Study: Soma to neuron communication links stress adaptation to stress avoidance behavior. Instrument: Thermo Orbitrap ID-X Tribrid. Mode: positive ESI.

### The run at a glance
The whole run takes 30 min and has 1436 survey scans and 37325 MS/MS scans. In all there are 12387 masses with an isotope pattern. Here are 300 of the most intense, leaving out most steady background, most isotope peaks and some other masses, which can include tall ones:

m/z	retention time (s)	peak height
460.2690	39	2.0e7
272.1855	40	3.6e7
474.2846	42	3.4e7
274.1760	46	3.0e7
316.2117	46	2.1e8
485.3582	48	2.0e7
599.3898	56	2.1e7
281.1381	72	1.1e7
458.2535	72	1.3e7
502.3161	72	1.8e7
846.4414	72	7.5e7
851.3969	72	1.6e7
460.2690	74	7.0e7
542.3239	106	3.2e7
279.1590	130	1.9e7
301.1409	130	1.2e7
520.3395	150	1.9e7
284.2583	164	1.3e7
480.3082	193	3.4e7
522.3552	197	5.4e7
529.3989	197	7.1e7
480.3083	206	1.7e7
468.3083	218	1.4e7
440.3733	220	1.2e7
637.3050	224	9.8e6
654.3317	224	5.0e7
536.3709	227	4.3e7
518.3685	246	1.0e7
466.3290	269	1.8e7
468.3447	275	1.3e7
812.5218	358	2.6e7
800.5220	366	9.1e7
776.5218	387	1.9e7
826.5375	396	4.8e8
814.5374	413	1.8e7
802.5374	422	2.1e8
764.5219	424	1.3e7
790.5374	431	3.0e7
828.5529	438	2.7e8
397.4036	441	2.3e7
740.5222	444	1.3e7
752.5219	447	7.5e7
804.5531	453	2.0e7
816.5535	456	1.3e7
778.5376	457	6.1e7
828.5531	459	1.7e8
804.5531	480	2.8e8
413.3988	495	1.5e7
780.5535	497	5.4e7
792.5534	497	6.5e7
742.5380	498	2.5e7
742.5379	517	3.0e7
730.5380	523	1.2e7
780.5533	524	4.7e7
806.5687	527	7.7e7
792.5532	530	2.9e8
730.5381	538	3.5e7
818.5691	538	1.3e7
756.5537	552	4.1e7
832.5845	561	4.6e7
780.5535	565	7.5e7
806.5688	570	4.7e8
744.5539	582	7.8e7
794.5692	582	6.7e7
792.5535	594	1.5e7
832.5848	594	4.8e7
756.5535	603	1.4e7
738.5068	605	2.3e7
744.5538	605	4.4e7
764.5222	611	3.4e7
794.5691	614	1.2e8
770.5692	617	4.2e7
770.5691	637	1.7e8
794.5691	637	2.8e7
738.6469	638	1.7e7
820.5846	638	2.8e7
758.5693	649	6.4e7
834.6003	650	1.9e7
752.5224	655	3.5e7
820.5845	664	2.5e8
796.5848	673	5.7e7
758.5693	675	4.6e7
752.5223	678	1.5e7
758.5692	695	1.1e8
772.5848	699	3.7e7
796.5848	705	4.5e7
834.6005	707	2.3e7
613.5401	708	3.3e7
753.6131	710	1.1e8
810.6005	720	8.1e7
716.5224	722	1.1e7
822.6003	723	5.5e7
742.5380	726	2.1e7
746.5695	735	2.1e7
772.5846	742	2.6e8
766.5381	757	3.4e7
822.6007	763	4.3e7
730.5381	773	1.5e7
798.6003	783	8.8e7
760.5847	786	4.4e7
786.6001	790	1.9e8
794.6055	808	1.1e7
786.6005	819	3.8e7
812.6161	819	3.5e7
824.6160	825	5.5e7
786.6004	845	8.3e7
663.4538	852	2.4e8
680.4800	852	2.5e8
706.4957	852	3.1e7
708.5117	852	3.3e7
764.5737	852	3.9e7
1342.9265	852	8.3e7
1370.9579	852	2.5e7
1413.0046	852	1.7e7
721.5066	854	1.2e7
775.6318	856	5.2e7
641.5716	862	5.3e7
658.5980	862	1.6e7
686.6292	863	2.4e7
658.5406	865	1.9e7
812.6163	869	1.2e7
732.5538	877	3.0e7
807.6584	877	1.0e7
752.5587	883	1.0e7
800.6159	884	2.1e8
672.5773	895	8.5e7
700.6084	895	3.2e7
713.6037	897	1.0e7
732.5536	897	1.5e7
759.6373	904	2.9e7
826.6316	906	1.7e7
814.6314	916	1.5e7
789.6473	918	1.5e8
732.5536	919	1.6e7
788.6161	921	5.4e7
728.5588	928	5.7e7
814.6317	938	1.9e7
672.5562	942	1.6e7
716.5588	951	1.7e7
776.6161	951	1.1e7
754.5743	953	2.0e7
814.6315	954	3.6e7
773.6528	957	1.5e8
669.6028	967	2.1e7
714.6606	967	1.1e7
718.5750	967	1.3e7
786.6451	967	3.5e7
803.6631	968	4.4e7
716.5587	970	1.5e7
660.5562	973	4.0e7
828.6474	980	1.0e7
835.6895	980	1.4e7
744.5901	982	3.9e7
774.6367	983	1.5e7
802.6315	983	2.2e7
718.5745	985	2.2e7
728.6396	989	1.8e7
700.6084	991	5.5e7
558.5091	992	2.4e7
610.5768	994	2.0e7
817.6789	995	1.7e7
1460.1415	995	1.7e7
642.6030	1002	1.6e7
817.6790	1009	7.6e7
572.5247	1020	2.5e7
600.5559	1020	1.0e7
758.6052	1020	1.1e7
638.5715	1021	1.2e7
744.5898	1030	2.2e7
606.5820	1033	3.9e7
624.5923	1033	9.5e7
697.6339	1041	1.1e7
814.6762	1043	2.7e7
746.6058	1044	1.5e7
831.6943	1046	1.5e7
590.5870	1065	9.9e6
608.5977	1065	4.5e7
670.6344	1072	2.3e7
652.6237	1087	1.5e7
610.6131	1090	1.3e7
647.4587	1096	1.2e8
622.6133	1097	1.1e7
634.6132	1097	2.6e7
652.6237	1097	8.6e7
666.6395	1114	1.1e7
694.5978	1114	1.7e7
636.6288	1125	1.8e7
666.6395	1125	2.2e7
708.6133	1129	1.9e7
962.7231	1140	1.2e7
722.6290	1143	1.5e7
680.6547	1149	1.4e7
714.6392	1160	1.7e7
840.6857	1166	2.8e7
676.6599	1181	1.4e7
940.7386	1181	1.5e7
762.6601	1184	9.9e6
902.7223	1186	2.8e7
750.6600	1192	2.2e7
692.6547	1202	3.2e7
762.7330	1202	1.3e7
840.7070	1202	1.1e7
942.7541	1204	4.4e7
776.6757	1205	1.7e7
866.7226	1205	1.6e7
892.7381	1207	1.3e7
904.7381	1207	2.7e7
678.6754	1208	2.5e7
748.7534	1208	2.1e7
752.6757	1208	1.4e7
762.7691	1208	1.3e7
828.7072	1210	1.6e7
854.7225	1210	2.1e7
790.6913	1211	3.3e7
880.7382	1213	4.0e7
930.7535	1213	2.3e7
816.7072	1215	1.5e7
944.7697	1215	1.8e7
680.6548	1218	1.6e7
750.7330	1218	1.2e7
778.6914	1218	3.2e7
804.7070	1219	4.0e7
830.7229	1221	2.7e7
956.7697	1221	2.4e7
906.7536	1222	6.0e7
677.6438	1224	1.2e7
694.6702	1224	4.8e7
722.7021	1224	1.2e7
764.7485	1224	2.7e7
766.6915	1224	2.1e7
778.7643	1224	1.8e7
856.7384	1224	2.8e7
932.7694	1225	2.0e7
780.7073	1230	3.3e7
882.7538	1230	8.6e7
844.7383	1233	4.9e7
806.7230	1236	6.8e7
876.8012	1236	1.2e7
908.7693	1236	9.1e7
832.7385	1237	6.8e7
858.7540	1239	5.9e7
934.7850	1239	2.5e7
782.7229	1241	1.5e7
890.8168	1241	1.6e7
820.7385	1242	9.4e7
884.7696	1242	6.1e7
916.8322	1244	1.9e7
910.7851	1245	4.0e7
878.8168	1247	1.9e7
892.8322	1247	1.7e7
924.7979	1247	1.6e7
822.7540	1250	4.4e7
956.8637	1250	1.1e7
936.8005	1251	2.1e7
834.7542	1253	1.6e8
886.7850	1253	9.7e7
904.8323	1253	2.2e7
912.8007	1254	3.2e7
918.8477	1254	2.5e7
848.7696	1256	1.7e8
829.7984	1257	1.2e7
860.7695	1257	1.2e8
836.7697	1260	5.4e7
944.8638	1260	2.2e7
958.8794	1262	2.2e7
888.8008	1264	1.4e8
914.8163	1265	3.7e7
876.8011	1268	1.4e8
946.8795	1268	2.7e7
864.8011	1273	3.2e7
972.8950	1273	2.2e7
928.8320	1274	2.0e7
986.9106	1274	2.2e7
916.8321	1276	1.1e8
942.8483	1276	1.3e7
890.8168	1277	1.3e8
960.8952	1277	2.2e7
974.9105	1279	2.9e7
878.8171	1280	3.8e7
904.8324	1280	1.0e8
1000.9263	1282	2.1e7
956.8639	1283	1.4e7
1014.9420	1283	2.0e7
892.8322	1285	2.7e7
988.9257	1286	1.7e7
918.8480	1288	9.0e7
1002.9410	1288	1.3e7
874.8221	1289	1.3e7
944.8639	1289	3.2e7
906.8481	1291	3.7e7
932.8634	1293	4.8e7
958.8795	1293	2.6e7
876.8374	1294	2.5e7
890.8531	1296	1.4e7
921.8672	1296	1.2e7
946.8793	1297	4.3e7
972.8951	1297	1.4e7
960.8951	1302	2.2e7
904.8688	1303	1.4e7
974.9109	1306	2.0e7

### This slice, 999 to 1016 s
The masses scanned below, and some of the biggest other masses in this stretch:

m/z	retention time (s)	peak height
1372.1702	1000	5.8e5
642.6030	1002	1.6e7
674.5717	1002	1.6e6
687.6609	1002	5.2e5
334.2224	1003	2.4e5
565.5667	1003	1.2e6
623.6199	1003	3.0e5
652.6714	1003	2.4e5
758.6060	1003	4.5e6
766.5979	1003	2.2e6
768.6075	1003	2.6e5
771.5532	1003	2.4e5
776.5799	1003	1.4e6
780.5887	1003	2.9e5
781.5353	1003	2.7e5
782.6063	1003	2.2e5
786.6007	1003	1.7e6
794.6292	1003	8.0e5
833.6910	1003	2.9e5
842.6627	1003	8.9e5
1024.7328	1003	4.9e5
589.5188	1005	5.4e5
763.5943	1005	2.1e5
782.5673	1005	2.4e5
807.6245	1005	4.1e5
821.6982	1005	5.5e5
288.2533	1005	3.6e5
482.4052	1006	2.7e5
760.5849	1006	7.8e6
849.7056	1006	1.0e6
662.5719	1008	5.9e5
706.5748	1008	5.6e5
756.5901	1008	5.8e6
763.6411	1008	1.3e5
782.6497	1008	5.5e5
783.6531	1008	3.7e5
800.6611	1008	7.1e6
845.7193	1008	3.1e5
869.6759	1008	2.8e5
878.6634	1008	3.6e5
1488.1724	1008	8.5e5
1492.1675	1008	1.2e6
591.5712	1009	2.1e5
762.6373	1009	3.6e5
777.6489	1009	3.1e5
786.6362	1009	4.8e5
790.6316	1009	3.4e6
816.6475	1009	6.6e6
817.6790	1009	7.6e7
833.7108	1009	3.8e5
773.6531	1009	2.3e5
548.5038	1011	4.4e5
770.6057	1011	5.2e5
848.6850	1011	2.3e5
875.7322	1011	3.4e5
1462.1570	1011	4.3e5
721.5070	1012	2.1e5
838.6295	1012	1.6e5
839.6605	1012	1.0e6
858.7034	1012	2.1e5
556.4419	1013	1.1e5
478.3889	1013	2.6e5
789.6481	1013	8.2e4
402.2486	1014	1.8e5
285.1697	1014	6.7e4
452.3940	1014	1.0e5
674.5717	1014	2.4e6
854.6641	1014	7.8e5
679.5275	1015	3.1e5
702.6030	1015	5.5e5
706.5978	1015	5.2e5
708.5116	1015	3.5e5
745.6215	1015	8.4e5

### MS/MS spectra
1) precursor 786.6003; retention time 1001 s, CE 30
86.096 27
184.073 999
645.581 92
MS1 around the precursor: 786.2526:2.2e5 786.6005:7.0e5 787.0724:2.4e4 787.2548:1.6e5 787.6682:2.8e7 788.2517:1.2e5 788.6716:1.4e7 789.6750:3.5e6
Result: Ion formula C44H85NO8P+; adduct and structure open.
Annotated peaks: 645.581: C42H77O4+ loss of C2H8NO4P; 184.073: C5H15NO4P+

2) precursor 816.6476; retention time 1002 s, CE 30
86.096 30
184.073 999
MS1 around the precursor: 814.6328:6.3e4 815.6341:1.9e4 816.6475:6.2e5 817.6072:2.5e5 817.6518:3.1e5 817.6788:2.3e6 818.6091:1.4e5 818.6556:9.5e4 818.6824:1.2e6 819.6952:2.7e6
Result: Ion C46H91NO8P+, likely [M+H]+ of C46H90NO8P; structure open.
Annotated peaks: 184.073: C5H15NO4P+

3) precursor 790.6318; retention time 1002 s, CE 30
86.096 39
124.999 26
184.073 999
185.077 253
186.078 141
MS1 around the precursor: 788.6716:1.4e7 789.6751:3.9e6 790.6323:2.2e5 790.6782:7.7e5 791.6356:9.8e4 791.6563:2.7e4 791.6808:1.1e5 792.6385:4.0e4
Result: Ion formula C44H89NO8P+; adduct and structure open.
Annotated peaks: 184.073: C5H15NO4P+

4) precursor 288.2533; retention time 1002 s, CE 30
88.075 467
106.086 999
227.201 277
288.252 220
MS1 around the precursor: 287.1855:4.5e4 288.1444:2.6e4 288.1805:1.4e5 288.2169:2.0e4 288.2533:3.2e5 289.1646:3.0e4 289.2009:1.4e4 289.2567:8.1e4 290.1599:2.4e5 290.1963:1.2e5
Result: Lauryl diethanolamide, CCCCCCCCCCCC(=O)N(CCO)CCO or a close isomer (C16H33NO3, [M+H]+).
Ranked candidates for C16H33NO3 [M+H]+: Lauryl diethanolamide, CCCCCCCCCCCC(=O)N(CCO)CCO, p=0.16; none of these, p=0.84
Annotated peaks: 288.252: precursor; 227.201: C14H27O2+ loss of C2H7NO; 106.086: C4H12NO2+ loss of C12H22O; 88.075: C4H10NO+

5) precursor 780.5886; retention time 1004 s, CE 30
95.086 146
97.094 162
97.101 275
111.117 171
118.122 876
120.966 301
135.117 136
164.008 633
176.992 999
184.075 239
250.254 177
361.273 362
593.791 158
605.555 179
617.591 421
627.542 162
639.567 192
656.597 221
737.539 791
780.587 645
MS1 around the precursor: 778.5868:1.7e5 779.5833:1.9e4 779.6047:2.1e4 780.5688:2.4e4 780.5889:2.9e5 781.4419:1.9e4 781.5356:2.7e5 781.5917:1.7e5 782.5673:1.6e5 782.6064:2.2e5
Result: Ion formula C43H84NNaO7P+; adduct and structure open. Another ion of the same compound would help confirm this.
Annotated peaks: 780.587: precursor; 639.567: C41H76NaO3+ loss of C2H8NO4P; 361.273: C23H37O3+; 184.075: C12H10NO+; 176.992: C3H7NaO5P+; 164.008: C2H8NNaO4P+; 135.117: C10H15+; 118.122: C6H16NO+; 111.117: C8H15+; 97.101: C7H13+; 95.086: C7H11+

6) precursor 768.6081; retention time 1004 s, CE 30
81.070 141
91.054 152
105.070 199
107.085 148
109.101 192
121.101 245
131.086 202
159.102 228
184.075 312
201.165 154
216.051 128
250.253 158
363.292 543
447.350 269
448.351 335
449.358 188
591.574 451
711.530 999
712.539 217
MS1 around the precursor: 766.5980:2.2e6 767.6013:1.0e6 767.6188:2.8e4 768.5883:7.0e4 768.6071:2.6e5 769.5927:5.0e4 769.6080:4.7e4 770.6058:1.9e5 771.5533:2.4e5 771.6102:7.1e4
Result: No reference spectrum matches. No formula scored well. By mass alone: 121.101 C9H13+, 109.101 C8H13+, 107.085 C8H11+, 105.070 C8H9+, 91.054 C7H7+, 81.070 C6H9+.

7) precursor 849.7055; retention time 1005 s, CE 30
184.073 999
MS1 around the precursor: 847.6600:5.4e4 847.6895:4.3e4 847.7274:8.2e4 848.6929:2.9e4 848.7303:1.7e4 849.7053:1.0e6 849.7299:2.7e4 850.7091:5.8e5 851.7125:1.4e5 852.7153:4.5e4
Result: Ion formula C47H98N2O8P+; adduct and structure open.
Annotated peaks: 184.073: C5H15NO4P+

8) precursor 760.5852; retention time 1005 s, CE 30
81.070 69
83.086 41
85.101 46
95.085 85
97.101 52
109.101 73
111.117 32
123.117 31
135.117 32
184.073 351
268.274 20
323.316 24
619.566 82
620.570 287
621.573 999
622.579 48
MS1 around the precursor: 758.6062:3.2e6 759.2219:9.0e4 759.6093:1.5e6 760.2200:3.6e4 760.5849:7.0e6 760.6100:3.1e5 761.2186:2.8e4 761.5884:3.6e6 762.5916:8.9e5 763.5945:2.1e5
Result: Ion formula C42H83NO8P+; adduct and structure open.
Annotated peaks: 619.566: C40H75O4+ loss of C2H8NO4P; 184.073: C5H15NO4P+; 109.101: C8H13+; 97.101: C7H13+; 95.085: C7H11+; 85.101: C6H13+; 83.086: C6H11+; 81.070: C6H9+

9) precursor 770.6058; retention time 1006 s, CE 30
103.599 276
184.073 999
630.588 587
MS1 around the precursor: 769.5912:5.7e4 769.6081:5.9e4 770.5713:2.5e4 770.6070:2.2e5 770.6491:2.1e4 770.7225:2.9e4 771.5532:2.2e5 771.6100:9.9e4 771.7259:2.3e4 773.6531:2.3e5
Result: Likely the lipid PC O-36:3 (C44H84NO7P, [M+H]+). This scan alone may not settle the call.
Annotated peaks: 184.073: C5H15NO4P+

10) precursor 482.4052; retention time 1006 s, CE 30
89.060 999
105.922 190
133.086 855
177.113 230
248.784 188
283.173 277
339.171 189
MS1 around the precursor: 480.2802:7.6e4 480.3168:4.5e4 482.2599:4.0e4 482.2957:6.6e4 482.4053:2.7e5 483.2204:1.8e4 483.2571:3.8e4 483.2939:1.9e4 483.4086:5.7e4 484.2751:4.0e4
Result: Ion C25H56NO7+, likely [M+NH4]+ of C25H52O7; structure open.
Ranked candidates for C25H52O7 [M+NH4]+: CCCCCCCCCCCCCOCCOCCOCCOCCOCCOCCO, p=0.28; CCCCCCCCCCCC(C)OCCOCCOCCOCCOCCOCCO (in silico), p=0.06; none of these, p=0.66

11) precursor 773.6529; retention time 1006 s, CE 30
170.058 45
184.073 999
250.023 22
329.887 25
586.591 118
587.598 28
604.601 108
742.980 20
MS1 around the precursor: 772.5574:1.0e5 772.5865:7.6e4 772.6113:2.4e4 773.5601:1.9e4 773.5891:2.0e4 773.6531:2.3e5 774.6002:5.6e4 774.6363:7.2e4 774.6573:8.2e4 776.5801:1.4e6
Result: [M+H]+ of SM 39:1;O2, C44H89N2O6P (rule-based lipid annotation). Sum composition; the individual chains are not resolved.
Annotated peaks: 604.601: C40H78NO2+ loss of C4H12NO4P; 586.591: C40H76NO+; 184.073: C5H15NO4P+; 170.058: C4H13NO4P+

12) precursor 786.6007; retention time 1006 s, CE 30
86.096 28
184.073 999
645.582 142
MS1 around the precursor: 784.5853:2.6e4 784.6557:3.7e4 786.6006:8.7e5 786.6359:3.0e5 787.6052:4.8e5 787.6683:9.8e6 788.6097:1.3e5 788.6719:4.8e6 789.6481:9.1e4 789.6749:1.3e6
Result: Ion formula C44H85NO8P+; adduct and structure open.
Annotated peaks: 645.582: C42H77O4+ loss of C2H8NO4P; 184.073: C5H15NO4P+

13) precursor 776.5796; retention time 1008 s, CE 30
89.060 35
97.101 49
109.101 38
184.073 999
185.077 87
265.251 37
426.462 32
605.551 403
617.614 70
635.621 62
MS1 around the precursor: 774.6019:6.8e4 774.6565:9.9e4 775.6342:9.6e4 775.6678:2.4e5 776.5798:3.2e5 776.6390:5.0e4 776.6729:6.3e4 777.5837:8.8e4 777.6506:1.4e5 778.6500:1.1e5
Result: [M+H]+ of PS O-36:1, C42H82NO9P.
Annotated peaks: 605.551: C39H73O4+ loss of C3H10NO5P; 184.073: C5H15NO4P+; 97.101: C7H13+

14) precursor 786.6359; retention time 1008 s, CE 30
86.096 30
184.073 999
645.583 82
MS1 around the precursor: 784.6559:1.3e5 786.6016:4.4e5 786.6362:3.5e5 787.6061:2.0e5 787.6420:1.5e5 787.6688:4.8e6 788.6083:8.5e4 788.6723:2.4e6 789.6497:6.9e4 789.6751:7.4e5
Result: Ion C45H89NO7P+, likely [M+H]+ of C45H88NO7P; structure open.
Annotated peaks: 184.073: C5H15NO4P+

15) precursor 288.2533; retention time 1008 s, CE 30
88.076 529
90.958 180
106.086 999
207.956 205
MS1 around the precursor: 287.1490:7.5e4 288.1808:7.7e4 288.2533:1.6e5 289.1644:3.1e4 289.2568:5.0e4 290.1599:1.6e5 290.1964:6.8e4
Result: Ion C16H34NO3+, likely [M+H]+ of C16H33NO3; structure open.
Ranked candidates for C16H33NO3 [M+H]+: Lauryl diethanolamide, CCCCCCCCCCCC(=O)N(CCO)CCO, p=0.32; none of these, p=0.68
Annotated peaks: 106.086: C4H12NO2+ loss of C12H22O; 88.076: C4H10NO+

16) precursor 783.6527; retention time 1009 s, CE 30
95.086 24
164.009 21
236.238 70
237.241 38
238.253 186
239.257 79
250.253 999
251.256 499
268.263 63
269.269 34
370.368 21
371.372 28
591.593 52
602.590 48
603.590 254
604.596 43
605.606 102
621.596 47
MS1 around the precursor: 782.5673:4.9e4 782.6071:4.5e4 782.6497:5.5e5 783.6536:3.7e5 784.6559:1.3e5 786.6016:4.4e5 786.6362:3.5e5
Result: [M+H]+ of HexCer 40:2;O2, C46H87NO8. What was isolated is the M+1 isotope of that ion.

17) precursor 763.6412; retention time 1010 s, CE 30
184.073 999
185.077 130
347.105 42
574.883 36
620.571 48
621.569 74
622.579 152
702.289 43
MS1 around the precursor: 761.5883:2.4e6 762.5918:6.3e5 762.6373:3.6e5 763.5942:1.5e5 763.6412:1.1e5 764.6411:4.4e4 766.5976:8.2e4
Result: Tentative composition C43H89NO7P+. What was isolated is the M+1 isotope of that ion. The spectrum may be mixed.

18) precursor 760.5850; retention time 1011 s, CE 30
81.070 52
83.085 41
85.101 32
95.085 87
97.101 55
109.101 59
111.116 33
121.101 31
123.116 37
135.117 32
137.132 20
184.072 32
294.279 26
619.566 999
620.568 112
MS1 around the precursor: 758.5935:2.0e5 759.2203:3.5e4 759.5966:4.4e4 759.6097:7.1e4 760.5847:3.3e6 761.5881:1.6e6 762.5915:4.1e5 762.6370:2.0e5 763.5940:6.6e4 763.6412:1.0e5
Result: Level 3: PE 37:1 | C42H82NO8P | [M+H]+.
Annotated peaks: 619.566: C40H75O4+ loss of C2H8NO4P; 109.101: C8H13+; 97.101: C7H13+; 95.085: C7H11+; 83.085: C6H11+; 81.070: C6H9+

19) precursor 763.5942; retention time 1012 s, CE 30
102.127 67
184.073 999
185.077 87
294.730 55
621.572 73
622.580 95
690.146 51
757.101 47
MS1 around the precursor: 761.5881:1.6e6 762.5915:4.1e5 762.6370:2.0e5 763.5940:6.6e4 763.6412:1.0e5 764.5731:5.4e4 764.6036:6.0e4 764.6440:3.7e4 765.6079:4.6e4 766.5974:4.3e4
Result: Tentative composition C41H84N2O8P+. The spectrum may be mixed.
Annotated peaks: 184.073: C5H15NO4P+; 102.127: C6H16N+

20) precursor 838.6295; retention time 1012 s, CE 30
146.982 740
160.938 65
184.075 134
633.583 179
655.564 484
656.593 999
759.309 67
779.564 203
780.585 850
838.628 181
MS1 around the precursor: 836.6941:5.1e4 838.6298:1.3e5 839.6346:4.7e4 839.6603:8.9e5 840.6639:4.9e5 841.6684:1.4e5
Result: Elutes with scan 2, and together they fit one molecule, C46H90NO8P, as [M+H]+ there and [M+Na]+ here. Tentatively the lipid PC 38:1 (C46H90NO8P, [M+Na]+).
Annotated peaks: 838.628: precursor; 780.585: C43H84NNaO7P+ loss of C3H6O; 656.593: C41H79NNaO3+ loss of C5H11O5P; 633.583: C44H75NO+•; 146.982: C2H5NaO4P+

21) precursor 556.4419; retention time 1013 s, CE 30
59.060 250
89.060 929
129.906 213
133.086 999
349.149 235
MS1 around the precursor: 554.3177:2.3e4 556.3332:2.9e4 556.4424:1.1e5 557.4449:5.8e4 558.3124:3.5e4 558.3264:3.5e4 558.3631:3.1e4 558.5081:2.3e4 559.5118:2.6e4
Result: Ion C28H62NO9+, likely [M+NH4]+ of C28H58O9; structure open.
Ranked candidates for C28H58O9 [M+NH4]+: Octaethylene glycol monododecyl ether, CCCCCCCCCCCCOCCOCCOCCOCCOCCOCCOCCOCCO, p=0.30; CCCCCCOCCOCCOCCOCCOCCOCCOCCOCCOCCCCCC, p=0.07; CCCCCCCOCCOCCOCCOCCOCCOCCOCCOCCOCCCCC, p=0.05; none of these, p=0.58
Annotated peaks: 133.086: C6H13O3+; 89.060: C4H9O2+

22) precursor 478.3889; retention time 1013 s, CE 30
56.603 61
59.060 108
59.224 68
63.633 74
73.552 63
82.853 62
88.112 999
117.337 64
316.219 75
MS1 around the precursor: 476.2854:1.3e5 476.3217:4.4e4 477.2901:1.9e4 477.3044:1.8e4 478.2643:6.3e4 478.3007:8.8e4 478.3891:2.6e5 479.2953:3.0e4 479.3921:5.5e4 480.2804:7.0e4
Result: Tentative composition C29H52NO4+.
Annotated peaks: 88.112: C5H14N+

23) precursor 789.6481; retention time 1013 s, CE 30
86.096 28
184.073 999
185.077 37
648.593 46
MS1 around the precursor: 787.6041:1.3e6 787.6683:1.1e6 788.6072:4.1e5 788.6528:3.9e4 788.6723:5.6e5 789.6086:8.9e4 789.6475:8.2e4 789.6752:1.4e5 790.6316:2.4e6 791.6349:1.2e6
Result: Tentative composition C44H90N2O7P+. The spectrum may be mixed.
Annotated peaks: 648.593: C41H78NO4+; 184.073: C5H15NO4P+

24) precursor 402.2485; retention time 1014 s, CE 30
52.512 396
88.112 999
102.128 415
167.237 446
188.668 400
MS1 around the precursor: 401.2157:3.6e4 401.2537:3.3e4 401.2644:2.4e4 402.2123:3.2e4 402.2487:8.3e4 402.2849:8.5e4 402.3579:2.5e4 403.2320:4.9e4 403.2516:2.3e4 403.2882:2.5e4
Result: Tentative composition C20H36NO7+. Another ion of the same compound would help confirm this. The spectrum may be mixed.
Annotated peaks: 102.128: C6H16N+; 88.112: C5H14N+

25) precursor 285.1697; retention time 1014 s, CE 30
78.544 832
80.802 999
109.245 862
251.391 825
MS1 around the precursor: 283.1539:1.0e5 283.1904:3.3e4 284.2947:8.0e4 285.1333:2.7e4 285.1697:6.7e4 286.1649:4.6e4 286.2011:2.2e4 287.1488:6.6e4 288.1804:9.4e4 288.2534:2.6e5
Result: Tentative composition C15H25O5+. Another ion of the same compound would help confirm this. Some main peaks are unassigned, so the spectrum may be mixed.

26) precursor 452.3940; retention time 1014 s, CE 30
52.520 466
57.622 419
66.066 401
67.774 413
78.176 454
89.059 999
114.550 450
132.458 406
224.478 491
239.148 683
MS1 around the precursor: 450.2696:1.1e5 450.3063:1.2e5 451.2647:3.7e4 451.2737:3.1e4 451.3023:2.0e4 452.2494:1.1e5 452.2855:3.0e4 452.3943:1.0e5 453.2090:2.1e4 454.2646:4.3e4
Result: Tentative composition C24H54NO6+. This scan alone may not settle the call. Some main peaks are unassigned, so the spectrum may be mixed. The spectrum may be mixed.

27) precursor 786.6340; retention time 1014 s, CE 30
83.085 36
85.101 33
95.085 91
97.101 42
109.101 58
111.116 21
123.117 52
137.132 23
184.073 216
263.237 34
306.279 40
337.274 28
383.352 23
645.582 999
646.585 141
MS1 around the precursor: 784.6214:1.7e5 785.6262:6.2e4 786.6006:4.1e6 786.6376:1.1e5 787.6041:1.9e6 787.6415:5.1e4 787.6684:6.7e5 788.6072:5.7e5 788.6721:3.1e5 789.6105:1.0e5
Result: Tentative composition C45H89NO7P+. The spectrum may be mixed.
Annotated peaks: 645.582: C42H77O4+; 184.073: C5H15NO4P+; 123.117: C9H15+; 109.101: C8H13+; 97.101: C7H13+; 95.085: C7H11+

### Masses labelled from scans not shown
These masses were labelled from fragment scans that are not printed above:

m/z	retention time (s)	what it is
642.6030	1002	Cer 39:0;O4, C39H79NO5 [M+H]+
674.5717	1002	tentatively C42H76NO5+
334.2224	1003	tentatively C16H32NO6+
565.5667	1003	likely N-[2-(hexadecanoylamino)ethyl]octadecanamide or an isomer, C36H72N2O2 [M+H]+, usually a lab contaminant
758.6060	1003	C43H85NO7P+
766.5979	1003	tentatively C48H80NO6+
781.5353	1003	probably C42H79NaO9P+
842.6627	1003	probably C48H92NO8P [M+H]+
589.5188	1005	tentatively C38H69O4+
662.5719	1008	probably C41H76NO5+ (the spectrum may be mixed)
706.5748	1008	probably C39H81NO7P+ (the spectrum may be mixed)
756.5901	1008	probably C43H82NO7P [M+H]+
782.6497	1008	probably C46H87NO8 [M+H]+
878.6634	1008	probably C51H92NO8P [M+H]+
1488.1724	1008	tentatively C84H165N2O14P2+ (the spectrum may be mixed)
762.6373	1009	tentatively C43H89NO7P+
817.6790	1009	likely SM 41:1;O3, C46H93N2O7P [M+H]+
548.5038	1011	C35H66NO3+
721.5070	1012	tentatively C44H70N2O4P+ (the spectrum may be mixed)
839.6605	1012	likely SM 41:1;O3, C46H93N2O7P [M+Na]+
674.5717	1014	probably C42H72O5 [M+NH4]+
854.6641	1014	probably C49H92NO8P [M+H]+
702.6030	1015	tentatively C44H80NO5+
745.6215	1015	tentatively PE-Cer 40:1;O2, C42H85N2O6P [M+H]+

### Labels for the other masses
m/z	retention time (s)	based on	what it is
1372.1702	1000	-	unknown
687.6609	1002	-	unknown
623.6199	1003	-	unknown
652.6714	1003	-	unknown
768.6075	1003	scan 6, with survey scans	probably an isotope peak of 766.5979
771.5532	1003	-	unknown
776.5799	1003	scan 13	PS O-36:1, C42H82NO9P [M+H]+
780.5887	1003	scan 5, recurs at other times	probably C43H84NNaO7P+ (perhaps background, or a peak's tail)
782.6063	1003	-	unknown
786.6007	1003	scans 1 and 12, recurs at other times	C44H85NO8P+ (perhaps background, or a peak's tail)
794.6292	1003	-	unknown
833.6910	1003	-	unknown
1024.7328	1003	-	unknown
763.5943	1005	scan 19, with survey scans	probably an isotope peak of 760.5849, and not the ion that its scan alone suggests
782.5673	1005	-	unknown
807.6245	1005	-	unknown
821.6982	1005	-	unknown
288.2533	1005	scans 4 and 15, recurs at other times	Lauryl diethanolamide or an isomer, C16H33NO3 [M+H]+, usually a lab contaminant (perhaps background, or a peak's tail)
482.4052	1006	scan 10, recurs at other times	probably C25H52O7 [M+NH4]+ (perhaps background, or a peak's tail)
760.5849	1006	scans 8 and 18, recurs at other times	PE 37:1, C42H82NO8P [M+H]+ (perhaps background, or a peak's tail)
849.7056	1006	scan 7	C47H98N2O8P+
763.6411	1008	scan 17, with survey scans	probably an isotope peak of 762.6373
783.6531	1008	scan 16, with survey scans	probably an isotope peak of 782.6497
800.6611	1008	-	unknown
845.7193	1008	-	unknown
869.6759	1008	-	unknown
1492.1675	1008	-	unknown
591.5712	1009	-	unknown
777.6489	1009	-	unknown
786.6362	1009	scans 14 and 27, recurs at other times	probably C45H88NO7P [M+H]+ (perhaps background, or a peak's tail)
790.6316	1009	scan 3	C44H89NO8P+
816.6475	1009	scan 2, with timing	probably [M+H]+ of the molecule that gives 838.6295 (tentatively PC 38:1)
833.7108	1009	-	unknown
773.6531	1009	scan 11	SM 39:1;O2, C44H89N2O6P [M+H]+
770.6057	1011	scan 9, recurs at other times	likely PC O-36:3, C44H84NO7P [M+H]+ (perhaps background, or a peak's tail)
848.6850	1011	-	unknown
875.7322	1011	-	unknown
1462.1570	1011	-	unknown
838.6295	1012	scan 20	tentatively PC 38:1, C46H90NO8P [M+Na]+
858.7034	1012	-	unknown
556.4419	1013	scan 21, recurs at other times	probably C28H58O9 [M+NH4]+ (perhaps background, or a peak's tail)
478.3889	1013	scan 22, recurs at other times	tentatively C29H52NO4+ (perhaps background, or a peak's tail)
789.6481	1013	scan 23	tentatively C44H90N2O7P+ (the spectrum may be mixed)
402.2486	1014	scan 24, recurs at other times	tentatively C20H36NO7+ (the spectrum may be mixed) (perhaps background, or a peak's tail)
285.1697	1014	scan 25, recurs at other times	tentatively C15H25O5+ (the spectrum may be mixed) (perhaps background, or a peak's tail)
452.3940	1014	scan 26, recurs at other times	tentatively C24H54NO6+ (the spectrum may be mixed) (perhaps background, or a peak's tail)
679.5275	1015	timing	probably [M+Na]+ of the molecule that gives 674.5717 (C42H72O5)
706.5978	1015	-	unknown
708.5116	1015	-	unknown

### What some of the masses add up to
- At 1012 s, 2 masses probably come from one molecule, tentatively PC 38:1 (C46H90NO8P): 838.6295 [M+Na]+ and 816.6475 [M+H]+.
- At 1014 s, 2 masses probably come from one molecule, C42H72O5: 674.5717 [M+NH4]+ and 679.5275 [M+Na]+.